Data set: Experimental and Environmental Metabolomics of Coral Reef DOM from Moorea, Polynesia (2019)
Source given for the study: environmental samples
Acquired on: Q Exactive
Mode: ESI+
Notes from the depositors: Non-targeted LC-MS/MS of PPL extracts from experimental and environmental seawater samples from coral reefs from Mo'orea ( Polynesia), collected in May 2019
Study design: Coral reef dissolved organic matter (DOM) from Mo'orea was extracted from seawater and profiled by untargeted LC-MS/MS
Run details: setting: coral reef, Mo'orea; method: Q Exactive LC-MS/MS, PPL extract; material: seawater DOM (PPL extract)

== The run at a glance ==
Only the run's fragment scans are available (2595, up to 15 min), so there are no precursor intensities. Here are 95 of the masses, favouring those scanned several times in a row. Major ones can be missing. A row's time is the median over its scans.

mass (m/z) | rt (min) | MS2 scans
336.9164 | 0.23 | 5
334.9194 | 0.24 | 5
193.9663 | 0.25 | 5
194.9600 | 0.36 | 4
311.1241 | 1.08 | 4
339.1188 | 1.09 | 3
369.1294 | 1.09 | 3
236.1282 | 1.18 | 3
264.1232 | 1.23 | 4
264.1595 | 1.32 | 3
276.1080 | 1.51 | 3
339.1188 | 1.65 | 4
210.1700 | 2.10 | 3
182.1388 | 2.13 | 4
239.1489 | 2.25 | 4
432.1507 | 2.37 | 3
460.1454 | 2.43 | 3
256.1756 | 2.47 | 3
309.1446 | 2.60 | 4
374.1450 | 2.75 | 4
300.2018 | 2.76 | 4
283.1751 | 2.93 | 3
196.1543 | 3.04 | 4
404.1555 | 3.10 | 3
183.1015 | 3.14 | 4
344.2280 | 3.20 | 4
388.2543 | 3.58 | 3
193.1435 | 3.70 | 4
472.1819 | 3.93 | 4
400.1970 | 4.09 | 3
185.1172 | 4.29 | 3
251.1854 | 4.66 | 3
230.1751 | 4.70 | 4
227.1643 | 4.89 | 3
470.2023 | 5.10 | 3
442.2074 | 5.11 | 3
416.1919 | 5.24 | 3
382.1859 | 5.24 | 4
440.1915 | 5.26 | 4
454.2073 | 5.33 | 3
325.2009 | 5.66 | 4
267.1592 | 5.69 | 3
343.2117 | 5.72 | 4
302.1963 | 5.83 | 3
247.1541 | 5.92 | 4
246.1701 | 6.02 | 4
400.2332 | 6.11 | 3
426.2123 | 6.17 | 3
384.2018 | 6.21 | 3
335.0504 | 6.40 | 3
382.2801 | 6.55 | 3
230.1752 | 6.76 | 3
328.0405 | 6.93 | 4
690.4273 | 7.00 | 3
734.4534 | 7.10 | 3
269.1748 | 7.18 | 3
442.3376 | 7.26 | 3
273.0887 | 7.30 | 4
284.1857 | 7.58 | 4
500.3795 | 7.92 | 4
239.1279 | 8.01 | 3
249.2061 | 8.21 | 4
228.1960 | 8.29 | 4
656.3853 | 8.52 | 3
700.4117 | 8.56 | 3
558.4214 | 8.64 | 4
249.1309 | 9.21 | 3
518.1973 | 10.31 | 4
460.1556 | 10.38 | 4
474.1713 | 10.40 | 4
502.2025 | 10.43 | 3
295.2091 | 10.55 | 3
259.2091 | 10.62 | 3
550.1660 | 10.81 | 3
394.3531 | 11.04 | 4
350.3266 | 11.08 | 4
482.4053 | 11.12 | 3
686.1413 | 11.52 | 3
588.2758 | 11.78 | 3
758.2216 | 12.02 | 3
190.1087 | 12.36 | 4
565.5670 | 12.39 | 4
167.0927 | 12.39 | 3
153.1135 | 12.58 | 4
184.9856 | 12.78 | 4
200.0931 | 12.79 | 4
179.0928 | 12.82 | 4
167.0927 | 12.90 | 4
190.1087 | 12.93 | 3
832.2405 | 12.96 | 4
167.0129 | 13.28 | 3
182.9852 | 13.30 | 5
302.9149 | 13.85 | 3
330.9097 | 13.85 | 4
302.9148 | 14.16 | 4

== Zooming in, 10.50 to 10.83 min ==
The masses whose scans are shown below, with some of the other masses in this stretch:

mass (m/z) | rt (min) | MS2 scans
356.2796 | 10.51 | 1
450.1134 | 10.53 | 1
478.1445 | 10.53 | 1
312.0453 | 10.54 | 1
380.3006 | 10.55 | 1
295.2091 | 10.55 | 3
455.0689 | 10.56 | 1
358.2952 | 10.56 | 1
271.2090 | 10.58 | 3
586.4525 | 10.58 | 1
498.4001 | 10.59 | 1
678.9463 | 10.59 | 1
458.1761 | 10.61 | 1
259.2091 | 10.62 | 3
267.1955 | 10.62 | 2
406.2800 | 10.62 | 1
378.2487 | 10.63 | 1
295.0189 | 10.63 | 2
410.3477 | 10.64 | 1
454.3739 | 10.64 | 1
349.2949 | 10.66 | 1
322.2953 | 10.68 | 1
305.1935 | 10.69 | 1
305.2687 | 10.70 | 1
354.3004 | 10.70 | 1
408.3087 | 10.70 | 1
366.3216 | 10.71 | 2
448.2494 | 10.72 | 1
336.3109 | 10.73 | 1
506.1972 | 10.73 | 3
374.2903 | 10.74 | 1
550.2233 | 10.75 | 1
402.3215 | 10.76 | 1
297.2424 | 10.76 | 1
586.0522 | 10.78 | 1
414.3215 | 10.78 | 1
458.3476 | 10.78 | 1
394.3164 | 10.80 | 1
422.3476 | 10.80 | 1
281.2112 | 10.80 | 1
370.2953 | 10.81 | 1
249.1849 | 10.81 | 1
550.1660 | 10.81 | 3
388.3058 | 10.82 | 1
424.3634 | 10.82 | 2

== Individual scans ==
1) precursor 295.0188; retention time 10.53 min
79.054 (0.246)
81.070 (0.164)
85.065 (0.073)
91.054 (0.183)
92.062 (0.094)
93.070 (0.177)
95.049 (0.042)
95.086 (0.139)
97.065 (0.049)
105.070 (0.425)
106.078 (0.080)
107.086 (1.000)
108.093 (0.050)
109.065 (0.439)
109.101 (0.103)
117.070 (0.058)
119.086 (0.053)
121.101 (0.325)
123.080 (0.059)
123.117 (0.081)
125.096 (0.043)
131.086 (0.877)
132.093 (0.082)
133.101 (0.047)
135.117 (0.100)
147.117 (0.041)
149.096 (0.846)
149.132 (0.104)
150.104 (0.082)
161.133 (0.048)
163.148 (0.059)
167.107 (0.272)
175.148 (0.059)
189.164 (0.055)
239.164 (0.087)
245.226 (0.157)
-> Small ions: 93.070 C7H9+, 91.054 C7H7+, 85.065 C5H9O+, 81.070 C6H9+, 79.054 C6H7+. Often a marker: 91.054 (benzyl or tropylium); isomers are possible.

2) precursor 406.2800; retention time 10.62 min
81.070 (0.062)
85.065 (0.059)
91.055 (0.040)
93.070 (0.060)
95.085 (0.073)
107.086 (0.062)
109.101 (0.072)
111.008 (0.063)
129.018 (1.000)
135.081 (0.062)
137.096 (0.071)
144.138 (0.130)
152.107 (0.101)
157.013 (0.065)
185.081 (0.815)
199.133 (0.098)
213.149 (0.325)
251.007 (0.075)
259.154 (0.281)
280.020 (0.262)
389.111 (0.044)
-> Tentatively CCCCCCOC(=O)C(O)(CC(=O)OCCCC)CC(=O)OCCCC or a related isomer (C20H36O7, [M+NH4]+). Estimated probability 0.53.
Fragment ions: m/z 81.070 C6H9+; m/z 85.065 C5H9O+; m/z 91.055 C7H7+; m/z 93.070 C7H9+; m/z 95.085 C7H11+; m/z 107.086 C8H11+; m/z 109.101 C8H13+; m/z 111.008 C5H3O3+; m/z 129.018 C5H5O4+; m/z 135.081 C9H11O+; m/z 137.096 C9H13O+; m/z 152.107 C9H14NO+; m/z 157.013 C6H5O5+; m/z 185.081 C9H13O4+; m/z 199.133 C11H19O3+; m/z 213.149 C12H21O3+; m/z 259.154 C13H23O5+
Candidates for C20H36O7 [M+NH4]+, with the chance of each: CCCCCCOC(=O)C(O)(CC(=O)OCCCC)CC(=O)OCCCC: 0.25; CCCCCCOC(=O)CC(O)(CC(=O)OCCCC)C(=O)OCCCC (in silico): 0.10; something else: 0.65

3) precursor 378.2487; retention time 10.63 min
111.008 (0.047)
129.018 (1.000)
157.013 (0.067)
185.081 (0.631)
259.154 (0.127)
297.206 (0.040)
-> [M+NH4]+ of C18H32O7; best candidate, uncertain: Tributyl citrate, CCCCOC(=O)CC(O)(CC(=O)OCCCC)C(=O)OCCCC. Estimated probability 0.60.
Fragment ions: m/z 111.008 C5H3O3+; m/z 129.018 C5H5O4+; m/z 157.013 C6H5O5+; m/z 185.081 C9H13O4+; m/z 259.154 C13H23O5+; m/z 297.206 C17H29O4+
Candidates for C18H32O7 [M+NH4]+, with the chance of each: Tributyl citrate, CCCCOC(=O)CC(O)(CC(=O)OCCCC)C(=O)OCCCC: 0.60; tris(2-methylpropyl) 2-hydroxypropane-1,2,3-tricarboxylate, CC(C)COC(=O)CC(O)(CC(=O)OCC(C)C)C(=O)OCC(C)C: 0.10; CCCCOC(=O)CC(O)(CC(=O)OCC(C)C)C(=O)OCC(C)C: 0.04; something else: 0.26

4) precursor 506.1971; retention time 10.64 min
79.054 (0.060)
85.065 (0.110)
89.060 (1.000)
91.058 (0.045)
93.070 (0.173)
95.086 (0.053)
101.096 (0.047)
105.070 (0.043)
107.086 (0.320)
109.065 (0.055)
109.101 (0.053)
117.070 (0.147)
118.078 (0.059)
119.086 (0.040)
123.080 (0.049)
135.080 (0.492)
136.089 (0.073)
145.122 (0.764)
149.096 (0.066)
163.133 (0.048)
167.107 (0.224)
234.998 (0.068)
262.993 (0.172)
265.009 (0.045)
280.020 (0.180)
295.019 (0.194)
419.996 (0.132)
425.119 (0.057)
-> Small ions: 167.107 C10H15O2+, 149.096 C10H13O+, 145.122 C8H17O2+, 135.080 C9H11O+, 117.070 C9H9+, 109.101 C8H13+, 109.065 C7H9O+, 107.086 C8H11+, 95.086 C7H11+, 93.070 C7H9+, 89.060 C4H9O2+, 85.065 C5H9O+, 79.054 C6H7+. Often a marker: 89.060 (polyethylene glycol unit); isomers are possible.

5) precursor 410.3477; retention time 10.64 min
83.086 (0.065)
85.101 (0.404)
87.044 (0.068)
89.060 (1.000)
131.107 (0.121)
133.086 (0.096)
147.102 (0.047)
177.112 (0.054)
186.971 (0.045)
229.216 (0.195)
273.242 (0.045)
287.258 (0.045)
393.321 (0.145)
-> Tentatively 2-[2-[2-[2-(2-undecoxyethoxy)ethoxy]ethoxy]ethoxy]ethanol, CCCCCCCCCCCOCCOCCOCCOCCOCCO or a related isomer (C21H44O6, [M+NH4]+). Estimated probability 0.51.
Fragment ions: m/z 83.086 C6H11+; m/z 85.101 C6H13+; m/z 87.044 C4H7O2+; m/z 131.107 C7H15O2+; m/z 147.102 C7H15O3+; m/z 393.321 C21H45O6+ loss of NH3

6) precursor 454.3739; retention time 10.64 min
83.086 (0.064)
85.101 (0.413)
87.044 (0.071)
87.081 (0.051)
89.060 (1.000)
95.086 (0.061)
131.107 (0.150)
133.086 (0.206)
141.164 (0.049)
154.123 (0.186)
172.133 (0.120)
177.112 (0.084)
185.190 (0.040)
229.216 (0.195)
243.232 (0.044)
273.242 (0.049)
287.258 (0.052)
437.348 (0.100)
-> Tentatively CCCCCCCCCCCOCCOCCOCCOCCOCCOCCO or a related isomer (C23H48O7, [M+NH4]+). Estimated probability 0.51.
Fragment ions: m/z 83.086 C6H11+; m/z 85.101 C6H13+; m/z 87.044 C4H7O2+; m/z 87.081 C5H11O+; m/z 89.060 C4H9O2+; m/z 95.086 C7H11+; m/z 131.107 C7H15O2+; m/z 133.086 C6H13O3+; m/z 141.164 C10H21+; m/z 154.123 C9H16NO+; m/z 172.133 C9H18NO2+; m/z 177.112 C8H17O4+; m/z 185.190 C12H25O+; m/z 229.216 C14H29O2+; m/z 243.232 C15H31O2+; m/z 437.348 C23H49O7+ loss of NH3

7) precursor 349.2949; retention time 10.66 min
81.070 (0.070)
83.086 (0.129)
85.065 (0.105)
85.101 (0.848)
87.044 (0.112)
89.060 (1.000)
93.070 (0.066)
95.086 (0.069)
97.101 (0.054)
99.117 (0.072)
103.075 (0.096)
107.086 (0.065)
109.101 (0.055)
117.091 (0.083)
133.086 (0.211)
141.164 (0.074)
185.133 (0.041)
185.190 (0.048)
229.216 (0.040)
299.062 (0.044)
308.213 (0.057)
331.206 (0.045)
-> C19H41O5+; most likely C19H40O5 as [M+H]+. No structure assigned. Estimated probability 0.96.
Fragment ions: m/z 81.070 C6H9+; m/z 83.086 C6H11+; m/z 85.065 C5H9O+; m/z 85.101 C6H13+; m/z 87.044 C4H7O2+; m/z 93.070 C7H9+; m/z 95.086 C7H11+; m/z 97.101 C7H13+; m/z 99.117 C7H15+; m/z 103.075 C5H11O2+; m/z 107.086 C8H11+; m/z 109.101 C8H13+; m/z 117.091 C6H13O2+; m/z 141.164 C10H21+; m/z 185.190 C12H25O+; m/z 229.216 C14H29O2+
Candidates for C19H40O5 [M+H]+, with the chance of each: CCCCCCCCCCOCCOCCOCCOCC(C)O (in silico): 0.08; CCCCCCCCCCOCC(C)OCCOCCOCCO (in silico): 0.03; CCCCCCCCCCOCCOCCOCCOCCCO (in silico): 0.03; something else: 0.86

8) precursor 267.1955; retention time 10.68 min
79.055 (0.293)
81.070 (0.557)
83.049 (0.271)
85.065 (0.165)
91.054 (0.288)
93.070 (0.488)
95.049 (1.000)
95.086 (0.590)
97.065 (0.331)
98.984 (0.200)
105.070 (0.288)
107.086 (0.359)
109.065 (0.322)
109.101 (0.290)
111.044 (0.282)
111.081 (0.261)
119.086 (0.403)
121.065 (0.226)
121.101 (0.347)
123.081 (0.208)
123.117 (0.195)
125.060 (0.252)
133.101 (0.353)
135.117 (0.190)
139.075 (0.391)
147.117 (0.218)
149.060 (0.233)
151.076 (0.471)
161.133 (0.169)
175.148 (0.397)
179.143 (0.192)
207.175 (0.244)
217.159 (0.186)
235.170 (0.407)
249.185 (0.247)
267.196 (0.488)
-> Ion formula C16H27O3+; adduct and structure open. This scan alone may not settle the call. Estimated probability 0.96.
Fragment ions: m/z 79.055 C6H7+; m/z 81.070 C6H9+; m/z 83.049 C5H7O+; m/z 85.065 C5H9O+; m/z 91.054 C7H7+; m/z 93.070 C7H9+; m/z 95.049 C6H7O+; m/z 95.086 C7H11+; m/z 97.065 C6H9O+; m/z 105.070 C8H9+; m/z 107.086 C8H11+; m/z 109.065 C7H9O+; m/z 109.101 C8H13+; m/z 111.044 C6H7O2+; m/z 111.081 C7H11O+; m/z 119.086 C9H11+; m/z 121.065 C8H9O+; m/z 121.101 C9H13+; m/z 123.081 C8H11O+; m/z 123.117 C9H15+; m/z 125.060 C7H9O2+; m/z 133.101 C10H13+; m/z 135.117 C10H15+; m/z 139.075 C8H11O2+; m/z 147.117 C11H15+; m/z 151.076 C9H11O2+; m/z 161.133 C12H17+; m/z 175.148 C13H19+ loss of C3H8O3; m/z 179.143 C12H19O+ loss of C4H8O2; m/z 207.175 C14H23O+ loss of C2H4O2; m/z 217.159 C15H21O+; m/z 235.170 C15H23O2+ loss of CH4O; m/z 249.185 C16H25O2+ loss of H2O; m/z 267.196 precursor

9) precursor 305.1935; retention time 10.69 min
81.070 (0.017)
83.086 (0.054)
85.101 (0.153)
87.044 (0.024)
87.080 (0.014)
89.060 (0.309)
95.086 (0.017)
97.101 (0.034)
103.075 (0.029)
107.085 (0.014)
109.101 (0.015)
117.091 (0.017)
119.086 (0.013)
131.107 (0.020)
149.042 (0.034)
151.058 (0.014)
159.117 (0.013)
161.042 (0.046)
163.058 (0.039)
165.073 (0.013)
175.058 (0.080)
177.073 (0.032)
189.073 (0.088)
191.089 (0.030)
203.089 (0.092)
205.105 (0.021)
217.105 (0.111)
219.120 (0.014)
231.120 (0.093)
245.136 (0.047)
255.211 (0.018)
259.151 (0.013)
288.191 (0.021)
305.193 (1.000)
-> Small ions: 103.075 C5H11O2+, 97.101 C7H13+, 95.086 C7H11+, 89.060 C4H9O2+, 87.044 C4H7O2+, 85.101 C6H13+, 83.086 C6H11+, 81.070 C6H9+. Often a marker: 89.060 (polyethylene glycol unit); isomers are possible.

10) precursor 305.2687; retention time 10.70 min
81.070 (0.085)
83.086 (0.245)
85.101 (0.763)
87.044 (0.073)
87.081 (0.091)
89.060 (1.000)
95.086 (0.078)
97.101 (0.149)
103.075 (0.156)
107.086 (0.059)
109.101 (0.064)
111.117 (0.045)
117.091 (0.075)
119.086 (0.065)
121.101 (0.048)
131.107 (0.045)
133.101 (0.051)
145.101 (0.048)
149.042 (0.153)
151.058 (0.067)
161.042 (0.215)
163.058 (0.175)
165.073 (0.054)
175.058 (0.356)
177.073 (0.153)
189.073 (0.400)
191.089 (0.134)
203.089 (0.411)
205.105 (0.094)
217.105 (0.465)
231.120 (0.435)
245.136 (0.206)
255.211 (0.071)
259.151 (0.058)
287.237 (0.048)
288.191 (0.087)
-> C17H37O4+; most likely C17H36O4 as [M+H]+. No structure assigned.

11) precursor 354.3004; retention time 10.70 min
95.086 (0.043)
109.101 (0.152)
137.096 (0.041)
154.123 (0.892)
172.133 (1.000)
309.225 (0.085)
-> Tentatively 2-[1-[(dodecanoylamino)methyl]cyclohexyl]acetic acid, CCCCCCCCCCCC(=O)NCC1(CC(=O)O)CCCCC1 or a related isomer (C21H39NO3, [M+H]+). Estimated probability 0.50.
Fragment ions: m/z 95.086 C7H11+; m/z 109.101 C8H13+; m/z 137.096 C9H13O+; m/z 154.123 C9H16NO+; m/z 172.133 C9H18NO2+

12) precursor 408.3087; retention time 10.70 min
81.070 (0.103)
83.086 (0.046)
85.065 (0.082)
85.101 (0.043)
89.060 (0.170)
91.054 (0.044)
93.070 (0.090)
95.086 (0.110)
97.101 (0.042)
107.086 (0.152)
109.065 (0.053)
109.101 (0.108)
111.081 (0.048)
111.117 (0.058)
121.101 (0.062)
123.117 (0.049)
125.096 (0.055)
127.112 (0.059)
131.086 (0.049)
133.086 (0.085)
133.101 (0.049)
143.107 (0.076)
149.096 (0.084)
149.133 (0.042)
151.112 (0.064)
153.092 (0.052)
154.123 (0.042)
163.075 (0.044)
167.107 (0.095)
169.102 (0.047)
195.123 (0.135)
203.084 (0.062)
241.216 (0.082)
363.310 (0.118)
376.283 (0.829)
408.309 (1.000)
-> Ion formula probably C22H43NNaO4+. Another ion of the same compound would help confirm this. Estimated probability 0.81.
Fragment ions: m/z 81.070 C6H9+; m/z 83.086 C6H11+; m/z 85.065 C5H9O+; m/z 85.101 C6H13+; m/z 91.054 C7H7+; m/z 93.070 C7H9+; m/z 95.086 C7H11+; m/z 97.101 C7H13+; m/z 107.086 C8H11+; m/z 109.065 C7H9O+; m/z 109.101 C8H13+; m/z 111.081 C7H11O+; m/z 111.117 C8H15+; m/z 121.101 C9H13+; m/z 123.117 C9H15+; m/z 125.096 C8H13O+; m/z 127.112 C8H15O+; m/z 131.086 C10H11+; m/z 133.101 C10H13+; m/z 143.107 C8H15O2+; m/z 149.096 C10H13O+; m/z 149.133 C11H17+; m/z 151.112 C10H15O+; m/z 153.092 C9H13O2+; m/z 154.123 C9H16NO+; m/z 163.075 C10H11O2+; m/z 167.107 C10H15O2+; m/z 169.102 C13H13+; m/z 241.216 C15H29O2+; m/z 376.283 C21H39NNaO3+ loss of CH4O; m/z 408.309 precursor

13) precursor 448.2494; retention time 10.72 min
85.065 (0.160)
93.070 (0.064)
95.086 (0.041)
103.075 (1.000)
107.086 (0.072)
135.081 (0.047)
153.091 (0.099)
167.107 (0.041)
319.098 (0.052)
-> Small ions: 153.091 C9H13O2+, 107.086 C8H11+, 103.075 C5H11O2+, 93.070 C7H9+, 85.065 C5H9O+. Ranked ion formulas (unconfirmed): C28H34NO4+ 0.13.

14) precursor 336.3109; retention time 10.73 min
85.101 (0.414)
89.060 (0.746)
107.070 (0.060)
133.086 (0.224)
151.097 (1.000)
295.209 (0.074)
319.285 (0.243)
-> Likely Triethylene Glycol Monododecyl Ether, CCCCCCCCCCCCOCCOCCOCCO or a close isomer (C18H38O4, [M+NH4]+). Estimated probability 0.72. Likely class: Organooxygen compounds.
Fragment ions: m/z 85.101 C6H13+; m/z 107.070 C4H11O3+; m/z 151.097 C6H15O4+; m/z 319.285 C18H39O4+ loss of NH3

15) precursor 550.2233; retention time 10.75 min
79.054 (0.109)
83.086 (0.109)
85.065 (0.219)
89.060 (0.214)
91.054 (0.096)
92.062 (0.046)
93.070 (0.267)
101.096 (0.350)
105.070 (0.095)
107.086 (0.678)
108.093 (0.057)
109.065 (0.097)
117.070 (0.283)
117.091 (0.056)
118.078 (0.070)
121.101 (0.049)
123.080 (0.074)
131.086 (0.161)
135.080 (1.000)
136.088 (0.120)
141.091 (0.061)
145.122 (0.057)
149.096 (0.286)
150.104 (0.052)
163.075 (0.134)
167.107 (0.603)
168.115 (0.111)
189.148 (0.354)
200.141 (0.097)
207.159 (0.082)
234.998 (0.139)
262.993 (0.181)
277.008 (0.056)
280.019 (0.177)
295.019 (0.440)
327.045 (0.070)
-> Small ions: 167.107 C10H15O2+, 149.096 C10H13O+, 145.122 C8H17O2+, 141.091 C8H13O2+, 135.080 C9H11O+, 131.086 C10H11+, 123.080 C8H11O+, 117.091 C6H13O2+, 117.070 C9H9+, 109.065 C7H9O+, 107.086 C8H11+, 105.070 C8H9+, 101.096 C6H13O+, 93.070 C7H9+, 91.054 C7H7+, 89.060 C4H9O2+, 85.065 C5H9O+, 83.086 C6H11+, 79.054 C6H7+. Often a marker: 89.060 (polyethylene glycol unit); isomers are possible.

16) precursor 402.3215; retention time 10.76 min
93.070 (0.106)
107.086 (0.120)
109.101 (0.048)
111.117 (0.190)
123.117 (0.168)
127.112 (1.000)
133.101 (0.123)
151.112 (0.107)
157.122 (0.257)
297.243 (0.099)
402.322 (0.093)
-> Ion formula C22H44NO5+; adduct and structure open. This scan alone may not settle the call. Estimated probability 0.94.
Fragment ions: m/z 93.070 C7H9+; m/z 107.086 C8H11+; m/z 109.101 C8H13+; m/z 111.117 C8H15+; m/z 123.117 C9H15+; m/z 127.112 C8H15O+; m/z 133.101 C10H13+; m/z 151.112 C10H15O+; m/z 157.122 C9H17O2+; m/z 297.243 C18H33O3+; m/z 402.322 precursor

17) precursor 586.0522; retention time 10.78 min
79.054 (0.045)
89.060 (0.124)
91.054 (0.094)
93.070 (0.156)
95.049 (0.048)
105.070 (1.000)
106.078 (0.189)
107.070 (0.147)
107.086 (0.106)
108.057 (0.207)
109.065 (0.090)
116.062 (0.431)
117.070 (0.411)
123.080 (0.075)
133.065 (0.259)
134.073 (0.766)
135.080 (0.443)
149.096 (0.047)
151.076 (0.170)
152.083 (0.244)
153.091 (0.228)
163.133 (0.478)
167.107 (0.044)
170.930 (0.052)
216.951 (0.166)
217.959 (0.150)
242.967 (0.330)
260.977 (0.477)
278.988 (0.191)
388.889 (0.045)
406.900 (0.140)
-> Small ions: 163.133 C8H19O3+, 153.091 C9H13O2+, 151.076 C9H11O2+, 135.080 C9H11O+, 123.080 C8H11O+, 117.070 C9H9+, 109.065 C7H9O+, 107.086 C8H11+, 107.070 C4H11O3+, 105.070 C8H9+, 93.070 C7H9+, 91.054 C7H7+, 89.060 C4H9O2+.

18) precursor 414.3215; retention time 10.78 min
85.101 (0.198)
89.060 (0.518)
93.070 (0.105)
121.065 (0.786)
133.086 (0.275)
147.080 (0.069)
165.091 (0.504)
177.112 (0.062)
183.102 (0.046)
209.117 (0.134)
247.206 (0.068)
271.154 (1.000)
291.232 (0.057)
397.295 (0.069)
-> C23H44NO5+; most likely C23H40O5 as [M+NH4]+. No structure assigned. Estimated probability 1.00.
Fragment ions: m/z 85.101 C6H13+; m/z 93.070 C7H9+; m/z 121.065 C8H9O+; m/z 147.080 C10H11O+; m/z 165.091 C10H13O2+; m/z 183.102 C10H15O3+; m/z 209.117 C12H17O3+; m/z 271.154 C14H23O5+; m/z 397.295 C23H41O5+ loss of NH3

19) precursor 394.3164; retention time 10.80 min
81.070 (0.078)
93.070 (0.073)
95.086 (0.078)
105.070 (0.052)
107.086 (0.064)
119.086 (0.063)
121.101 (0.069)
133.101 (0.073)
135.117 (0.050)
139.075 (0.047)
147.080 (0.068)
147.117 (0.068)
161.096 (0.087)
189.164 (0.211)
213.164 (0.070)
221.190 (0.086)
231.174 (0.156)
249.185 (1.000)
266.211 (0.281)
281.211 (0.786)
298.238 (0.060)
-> Ion formula C20H44NO6+; adduct and structure open. This scan alone may not settle the call. Much of the strong signal is not assigned to this ion.

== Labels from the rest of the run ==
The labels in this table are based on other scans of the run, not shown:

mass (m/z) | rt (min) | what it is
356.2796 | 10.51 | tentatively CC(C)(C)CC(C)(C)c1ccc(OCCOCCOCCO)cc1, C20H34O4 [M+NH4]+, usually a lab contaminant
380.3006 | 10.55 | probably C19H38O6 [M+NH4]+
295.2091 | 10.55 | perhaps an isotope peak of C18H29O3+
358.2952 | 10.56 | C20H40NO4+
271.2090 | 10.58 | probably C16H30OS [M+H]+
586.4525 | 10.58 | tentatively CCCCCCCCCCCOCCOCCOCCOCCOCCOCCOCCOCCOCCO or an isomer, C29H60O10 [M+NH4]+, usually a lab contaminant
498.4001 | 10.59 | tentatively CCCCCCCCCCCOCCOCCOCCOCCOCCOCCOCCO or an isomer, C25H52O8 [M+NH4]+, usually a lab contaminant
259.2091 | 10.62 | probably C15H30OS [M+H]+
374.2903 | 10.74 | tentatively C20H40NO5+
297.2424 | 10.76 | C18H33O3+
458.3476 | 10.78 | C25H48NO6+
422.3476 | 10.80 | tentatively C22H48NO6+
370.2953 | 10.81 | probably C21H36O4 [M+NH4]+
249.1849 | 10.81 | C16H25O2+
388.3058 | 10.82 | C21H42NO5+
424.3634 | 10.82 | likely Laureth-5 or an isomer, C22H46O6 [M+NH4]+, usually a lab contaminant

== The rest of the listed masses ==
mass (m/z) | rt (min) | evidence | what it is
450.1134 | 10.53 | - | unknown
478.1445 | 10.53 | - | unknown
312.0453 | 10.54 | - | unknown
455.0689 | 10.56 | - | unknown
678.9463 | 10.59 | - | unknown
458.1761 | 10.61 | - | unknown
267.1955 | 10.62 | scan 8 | probably C16H27O3+
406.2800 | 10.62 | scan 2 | tentatively CCCCCCOC(=O)C(O)(CC(=O)OCCCC)CC(=O)OCCCC or an isomer, C20H36O7 [M+NH4]+, usually a lab contaminant
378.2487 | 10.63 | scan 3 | tentatively Tributyl citrate, C18H32O7 [M+NH4]+, usually a lab contaminant
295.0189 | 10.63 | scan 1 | unknown
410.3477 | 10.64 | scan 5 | tentatively 2-[2-[2-[2-(2-undecoxyethoxy)ethoxy]ethoxy]ethoxy]ethanol or an isomer, C21H44O6 [M+NH4]+, usually a lab contaminant
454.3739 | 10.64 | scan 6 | tentatively CCCCCCCCCCCOCCOCCOCCOCCOCCOCCO or an isomer, C23H48O7 [M+NH4]+, usually a lab contaminant
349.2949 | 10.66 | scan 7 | probably C19H40O5 [M+H]+
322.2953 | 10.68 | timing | probably [M+NH4]+ of the molecule that gives 305.2687 (C17H36O4)
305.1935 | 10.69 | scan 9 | unknown
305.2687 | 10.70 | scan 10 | probably C17H36O4 [M+H]+
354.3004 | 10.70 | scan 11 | tentatively 2-[1-[(dodecanoylamino)methyl]cyclohexyl]acetic acid or an isomer, C21H39NO3 [M+H]+
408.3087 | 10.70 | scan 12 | tentatively C22H43NNaO4+
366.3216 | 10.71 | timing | probably [M+NH4]+ of the molecule that gives 349.2949 (C19H40O5)
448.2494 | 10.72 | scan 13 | unknown
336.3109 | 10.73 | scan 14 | likely Triethylene Glycol Monododecyl Ether or an isomer, C18H38O4 [M+NH4]+, usually a lab contaminant
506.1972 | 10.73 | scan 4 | unknown
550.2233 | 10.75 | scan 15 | unknown
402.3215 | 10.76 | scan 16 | probably C22H44NO5+
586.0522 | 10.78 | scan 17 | unknown
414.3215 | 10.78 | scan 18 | probably C23H40O5 [M+NH4]+
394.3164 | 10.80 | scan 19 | probably C20H44NO6+ (the spectrum may be mixed)
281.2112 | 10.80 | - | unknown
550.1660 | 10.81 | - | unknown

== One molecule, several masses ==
- At 10.66 min, 2 masses probably come from one molecule, C19H40O5: 349.2949 [M+H]+ and 366.3216 [M+NH4]+.
- At 10.70 min, 2 masses probably come from one molecule, C17H36O4: 305.2687 [M+H]+ and 322.2953 [M+NH4]+.